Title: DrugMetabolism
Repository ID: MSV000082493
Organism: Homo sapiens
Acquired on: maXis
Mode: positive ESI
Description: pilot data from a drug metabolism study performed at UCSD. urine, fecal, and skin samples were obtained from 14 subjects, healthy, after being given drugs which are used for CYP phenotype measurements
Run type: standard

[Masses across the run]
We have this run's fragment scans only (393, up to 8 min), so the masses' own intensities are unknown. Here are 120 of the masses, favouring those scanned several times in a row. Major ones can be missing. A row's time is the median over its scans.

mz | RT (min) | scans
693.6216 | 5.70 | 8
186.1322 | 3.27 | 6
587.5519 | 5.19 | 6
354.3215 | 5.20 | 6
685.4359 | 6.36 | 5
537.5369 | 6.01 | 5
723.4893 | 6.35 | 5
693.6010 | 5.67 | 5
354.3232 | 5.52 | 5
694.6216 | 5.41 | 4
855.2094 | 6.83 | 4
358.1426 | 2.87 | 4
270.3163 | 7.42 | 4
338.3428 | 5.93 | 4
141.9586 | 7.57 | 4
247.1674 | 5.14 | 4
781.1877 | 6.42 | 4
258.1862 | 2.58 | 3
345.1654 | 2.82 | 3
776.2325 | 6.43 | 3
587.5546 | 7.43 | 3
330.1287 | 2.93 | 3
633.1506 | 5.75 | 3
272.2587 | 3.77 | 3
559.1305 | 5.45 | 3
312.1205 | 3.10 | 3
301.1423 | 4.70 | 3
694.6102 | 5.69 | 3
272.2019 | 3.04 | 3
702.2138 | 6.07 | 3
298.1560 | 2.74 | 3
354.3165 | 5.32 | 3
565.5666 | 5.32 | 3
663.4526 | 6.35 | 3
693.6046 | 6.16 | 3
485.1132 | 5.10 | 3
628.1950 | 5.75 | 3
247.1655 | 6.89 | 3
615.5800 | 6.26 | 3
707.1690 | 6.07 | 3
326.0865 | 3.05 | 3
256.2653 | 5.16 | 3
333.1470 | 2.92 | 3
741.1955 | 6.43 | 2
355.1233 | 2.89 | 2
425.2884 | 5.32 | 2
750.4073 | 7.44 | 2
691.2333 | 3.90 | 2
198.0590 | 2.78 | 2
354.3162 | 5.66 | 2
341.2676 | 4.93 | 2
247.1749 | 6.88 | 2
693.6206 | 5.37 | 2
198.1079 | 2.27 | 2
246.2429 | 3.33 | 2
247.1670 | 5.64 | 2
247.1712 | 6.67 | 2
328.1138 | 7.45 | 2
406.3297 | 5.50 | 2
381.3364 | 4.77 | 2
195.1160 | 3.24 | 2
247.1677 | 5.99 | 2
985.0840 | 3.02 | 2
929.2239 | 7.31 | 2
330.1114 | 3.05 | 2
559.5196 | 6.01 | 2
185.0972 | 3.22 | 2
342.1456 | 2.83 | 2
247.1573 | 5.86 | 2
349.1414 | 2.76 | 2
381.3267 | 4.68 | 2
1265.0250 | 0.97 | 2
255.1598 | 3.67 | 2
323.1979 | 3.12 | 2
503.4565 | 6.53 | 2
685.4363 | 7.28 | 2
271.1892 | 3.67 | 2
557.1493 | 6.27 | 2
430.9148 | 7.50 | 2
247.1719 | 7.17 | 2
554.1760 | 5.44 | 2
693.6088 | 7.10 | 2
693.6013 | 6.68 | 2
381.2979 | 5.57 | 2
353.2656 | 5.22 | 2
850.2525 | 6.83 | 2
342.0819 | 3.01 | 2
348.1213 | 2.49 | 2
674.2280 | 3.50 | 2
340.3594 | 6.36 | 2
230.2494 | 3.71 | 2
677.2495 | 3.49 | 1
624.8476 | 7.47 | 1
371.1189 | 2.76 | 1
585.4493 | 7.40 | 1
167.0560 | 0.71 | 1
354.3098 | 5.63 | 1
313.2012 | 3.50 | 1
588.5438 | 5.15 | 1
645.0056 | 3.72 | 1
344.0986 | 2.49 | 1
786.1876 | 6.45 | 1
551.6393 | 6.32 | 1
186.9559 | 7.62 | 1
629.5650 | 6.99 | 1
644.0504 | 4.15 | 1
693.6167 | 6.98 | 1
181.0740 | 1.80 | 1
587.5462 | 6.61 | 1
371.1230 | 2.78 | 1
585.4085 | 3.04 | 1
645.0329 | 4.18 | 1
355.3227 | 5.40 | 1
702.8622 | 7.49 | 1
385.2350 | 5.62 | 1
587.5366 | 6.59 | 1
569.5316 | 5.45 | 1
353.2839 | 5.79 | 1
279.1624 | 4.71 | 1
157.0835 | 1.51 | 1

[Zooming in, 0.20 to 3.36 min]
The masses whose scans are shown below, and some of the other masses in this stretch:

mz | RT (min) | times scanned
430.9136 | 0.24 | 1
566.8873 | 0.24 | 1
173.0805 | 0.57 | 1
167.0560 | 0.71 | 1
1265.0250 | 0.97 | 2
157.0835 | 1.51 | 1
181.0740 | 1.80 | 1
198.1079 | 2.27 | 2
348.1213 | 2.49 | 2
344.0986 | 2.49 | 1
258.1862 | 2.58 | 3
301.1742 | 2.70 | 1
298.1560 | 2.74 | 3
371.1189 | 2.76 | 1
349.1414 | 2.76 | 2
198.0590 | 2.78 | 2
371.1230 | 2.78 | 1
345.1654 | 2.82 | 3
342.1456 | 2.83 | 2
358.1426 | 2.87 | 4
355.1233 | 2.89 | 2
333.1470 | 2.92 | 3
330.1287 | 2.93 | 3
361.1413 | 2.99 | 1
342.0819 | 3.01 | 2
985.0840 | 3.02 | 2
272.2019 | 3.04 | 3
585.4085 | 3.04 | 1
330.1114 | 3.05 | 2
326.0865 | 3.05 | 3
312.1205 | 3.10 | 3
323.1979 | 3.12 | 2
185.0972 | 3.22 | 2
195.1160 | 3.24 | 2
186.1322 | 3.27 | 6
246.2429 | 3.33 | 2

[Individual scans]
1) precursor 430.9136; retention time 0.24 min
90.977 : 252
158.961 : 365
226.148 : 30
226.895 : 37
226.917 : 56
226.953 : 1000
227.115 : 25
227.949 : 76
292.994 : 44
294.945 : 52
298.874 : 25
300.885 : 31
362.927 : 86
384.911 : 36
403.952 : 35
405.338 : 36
Likely salt cluster ion. Confidence 0.80.

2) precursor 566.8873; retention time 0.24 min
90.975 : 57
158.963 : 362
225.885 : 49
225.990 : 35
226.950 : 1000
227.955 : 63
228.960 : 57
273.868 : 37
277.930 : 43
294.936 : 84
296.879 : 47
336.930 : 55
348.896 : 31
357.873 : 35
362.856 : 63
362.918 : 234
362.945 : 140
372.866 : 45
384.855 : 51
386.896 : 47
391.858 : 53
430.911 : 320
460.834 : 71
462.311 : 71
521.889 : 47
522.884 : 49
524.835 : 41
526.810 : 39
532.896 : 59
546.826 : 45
Likely salt cluster ion. Confidence 0.80.

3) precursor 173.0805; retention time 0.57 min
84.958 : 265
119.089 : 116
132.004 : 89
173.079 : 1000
Ion formula probably C8H13O4+. This ion alone may not settle the call.

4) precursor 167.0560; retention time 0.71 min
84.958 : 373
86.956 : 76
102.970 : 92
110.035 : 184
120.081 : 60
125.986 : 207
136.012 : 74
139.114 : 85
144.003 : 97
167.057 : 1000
Ion formula probably C6H7N4O2+. This spectrum alone may not be enough to confirm it.

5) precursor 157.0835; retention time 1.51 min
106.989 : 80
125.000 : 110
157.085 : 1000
Composition C6H14NaO3+; not identified further. This ion alone may not settle the call.

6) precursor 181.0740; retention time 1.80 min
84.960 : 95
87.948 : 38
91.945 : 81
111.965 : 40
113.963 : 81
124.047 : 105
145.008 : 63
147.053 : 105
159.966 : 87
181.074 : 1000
Likely inorganic or metal-containing ion. This scan alone may not settle the call. Confidence 0.71.

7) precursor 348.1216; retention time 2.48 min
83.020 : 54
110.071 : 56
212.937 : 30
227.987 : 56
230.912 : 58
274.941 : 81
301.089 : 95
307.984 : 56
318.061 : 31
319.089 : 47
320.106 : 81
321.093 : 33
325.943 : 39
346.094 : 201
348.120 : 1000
Ion formula probably C21H18NO4+. This scan alone may not settle the call.

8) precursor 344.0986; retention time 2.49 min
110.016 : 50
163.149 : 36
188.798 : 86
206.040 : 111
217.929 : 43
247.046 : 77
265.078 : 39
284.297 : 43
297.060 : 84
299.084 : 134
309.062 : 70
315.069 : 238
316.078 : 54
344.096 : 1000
[M+H]+ of C18H15ClFN3O; best candidate, uncertain: Cc1ncc(CN)n1-c1ccc(Cl)cc1C(=O)c1ccccc1F. This scan alone may not settle the call. Confidence 0.50.
Fragment ions:
  110.016 C3H6ClFN+
  297.060 C17H11ClFN2+ (CH5NO lost)
  315.069 C17H13ClFN2O+ (CH3N lost)
  344.096 C18H16ClFN3O+ (precursor)
Possible structures for C18H15ClFN3O [M+H]+ (probability):
  0.50 Cc1ncc(CN)n1-c1ccc(Cl)cc1C(=O)c1ccccc1F
  0.50 other

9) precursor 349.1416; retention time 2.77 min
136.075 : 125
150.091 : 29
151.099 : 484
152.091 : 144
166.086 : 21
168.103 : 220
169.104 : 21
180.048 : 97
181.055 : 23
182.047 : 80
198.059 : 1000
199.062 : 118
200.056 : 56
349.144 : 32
Ion formula probably C20H22NaO4+. This ion alone may not settle the call. Much of the strong signal is not assigned to this ion.

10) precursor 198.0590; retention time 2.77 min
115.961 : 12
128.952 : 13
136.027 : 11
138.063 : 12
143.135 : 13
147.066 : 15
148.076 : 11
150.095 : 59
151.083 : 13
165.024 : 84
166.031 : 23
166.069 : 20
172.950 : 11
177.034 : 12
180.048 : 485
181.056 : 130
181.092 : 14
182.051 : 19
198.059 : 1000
Likely formula C9H11NO2S ([M+H]+, ion C9H12NO2S+). Confidence 0.83.
Fragment ions:
  166.031 C8H8NOS+ (CH4O lost)
  180.048 C9H10NOS+ (H2O lost)
  198.059 C9H12NO2S+ (precursor)

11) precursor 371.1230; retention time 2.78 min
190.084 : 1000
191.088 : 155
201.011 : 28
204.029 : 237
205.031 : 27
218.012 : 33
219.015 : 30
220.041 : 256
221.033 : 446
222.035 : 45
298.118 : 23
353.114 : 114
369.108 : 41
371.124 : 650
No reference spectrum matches. Ranked ion formulas (unconfirmed): C14H24N2NaO6S+, score 0.11.

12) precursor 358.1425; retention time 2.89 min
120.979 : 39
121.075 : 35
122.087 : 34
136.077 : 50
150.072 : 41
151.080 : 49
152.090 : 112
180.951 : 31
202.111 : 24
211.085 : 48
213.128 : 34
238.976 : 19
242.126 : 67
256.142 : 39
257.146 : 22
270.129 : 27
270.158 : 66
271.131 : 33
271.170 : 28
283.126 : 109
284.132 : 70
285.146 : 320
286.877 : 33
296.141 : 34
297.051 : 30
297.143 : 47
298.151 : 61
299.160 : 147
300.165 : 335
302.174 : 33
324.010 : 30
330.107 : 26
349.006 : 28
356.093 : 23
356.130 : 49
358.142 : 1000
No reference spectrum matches. Ranked ion formulas (unconfirmed): C15H24N3O5S+, score 0.10.

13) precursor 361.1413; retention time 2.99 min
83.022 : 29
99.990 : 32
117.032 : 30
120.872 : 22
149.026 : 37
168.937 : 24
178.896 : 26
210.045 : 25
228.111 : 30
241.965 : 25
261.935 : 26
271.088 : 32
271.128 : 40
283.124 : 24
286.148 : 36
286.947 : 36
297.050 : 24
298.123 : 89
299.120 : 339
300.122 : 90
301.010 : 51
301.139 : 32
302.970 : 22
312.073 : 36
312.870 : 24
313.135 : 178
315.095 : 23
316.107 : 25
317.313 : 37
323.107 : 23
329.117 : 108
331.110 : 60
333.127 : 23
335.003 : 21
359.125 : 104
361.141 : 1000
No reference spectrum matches. Ranked ion formulas (unconfirmed): C18H22ClN4O2+, score 0.15. Mass differences fit CH4S to 313.135. Small ions: 83.022 C3H3N2O+.

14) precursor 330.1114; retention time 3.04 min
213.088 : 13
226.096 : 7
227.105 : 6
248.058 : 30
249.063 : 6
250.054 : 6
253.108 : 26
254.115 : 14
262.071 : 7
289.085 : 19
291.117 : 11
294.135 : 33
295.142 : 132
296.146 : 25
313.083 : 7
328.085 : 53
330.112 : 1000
Likely formula C16H16ClN5O ([M+H]+, ion C16H17ClN5O+). Confidence 0.75.
Fragment ions:
  226.096 C13H12N3O+
  248.058 C12H11ClN3O+ (C4H6N2 lost)
  253.108 C14H13N4O+ (C2H4ClN lost)
  262.071 C13H13ClN3O+ (C3H4N2 lost)
  289.085 C14H14ClN4O+ (C2H3N lost)
  294.135 C16H16N5O+ (HCl lost)
  313.083 C16H14ClN4O+ (NH3 lost)
  330.112 C16H17ClN5O+ (precursor)

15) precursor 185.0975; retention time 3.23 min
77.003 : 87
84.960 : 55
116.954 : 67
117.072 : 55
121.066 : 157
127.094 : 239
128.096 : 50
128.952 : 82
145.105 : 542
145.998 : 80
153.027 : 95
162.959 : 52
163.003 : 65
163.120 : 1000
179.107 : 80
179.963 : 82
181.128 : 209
Ion formula probably C13H13O+. May be an in-source fragment. Much of the strong signal is not assigned to this ion.

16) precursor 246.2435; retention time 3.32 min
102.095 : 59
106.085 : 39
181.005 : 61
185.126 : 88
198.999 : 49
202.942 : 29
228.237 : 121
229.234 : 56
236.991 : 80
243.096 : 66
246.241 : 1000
Ion formula probably C14H32NO2+.

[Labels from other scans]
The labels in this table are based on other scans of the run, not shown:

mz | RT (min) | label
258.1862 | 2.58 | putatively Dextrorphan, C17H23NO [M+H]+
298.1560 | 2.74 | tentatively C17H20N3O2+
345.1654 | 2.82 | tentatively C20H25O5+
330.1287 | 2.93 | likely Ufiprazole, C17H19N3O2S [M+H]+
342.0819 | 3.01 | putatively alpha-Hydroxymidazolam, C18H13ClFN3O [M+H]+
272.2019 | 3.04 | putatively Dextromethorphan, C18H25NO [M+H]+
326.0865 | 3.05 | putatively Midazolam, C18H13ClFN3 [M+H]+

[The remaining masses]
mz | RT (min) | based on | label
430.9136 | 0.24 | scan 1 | probably a salt cluster ion
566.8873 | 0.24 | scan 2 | probably a salt cluster ion
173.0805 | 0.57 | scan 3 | tentatively C8H13O4+
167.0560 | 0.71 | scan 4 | tentatively C6H7N4O2+
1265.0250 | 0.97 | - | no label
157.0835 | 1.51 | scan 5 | probably C6H14NaO3+
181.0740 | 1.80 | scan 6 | probably an inorganic or metal-containing ion
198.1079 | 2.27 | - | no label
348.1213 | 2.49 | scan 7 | tentatively C21H18NO4+
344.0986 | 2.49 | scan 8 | tentatively Cc1ncc(CN)n1-c1ccc(Cl)cc1C(=O)c1ccccc1F, C18H15ClFN3O [M+H]+
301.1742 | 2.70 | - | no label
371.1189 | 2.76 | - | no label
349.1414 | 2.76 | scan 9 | tentatively C20H22NaO4+ (the spectrum may be mixed)
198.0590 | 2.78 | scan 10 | probably C9H11NO2S [M+H]+
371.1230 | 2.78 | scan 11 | no label
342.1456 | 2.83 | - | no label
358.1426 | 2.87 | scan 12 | no label
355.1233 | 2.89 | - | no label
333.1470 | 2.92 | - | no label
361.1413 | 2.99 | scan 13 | no label
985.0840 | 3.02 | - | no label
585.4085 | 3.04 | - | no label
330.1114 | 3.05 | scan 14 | probably C16H16ClN5O [M+H]+
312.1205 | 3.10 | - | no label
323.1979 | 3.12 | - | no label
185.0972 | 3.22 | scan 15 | tentatively C13H13O+ (the spectrum may be mixed)
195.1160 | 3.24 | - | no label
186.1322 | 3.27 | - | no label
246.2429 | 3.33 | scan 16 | tentatively C14H32NO2+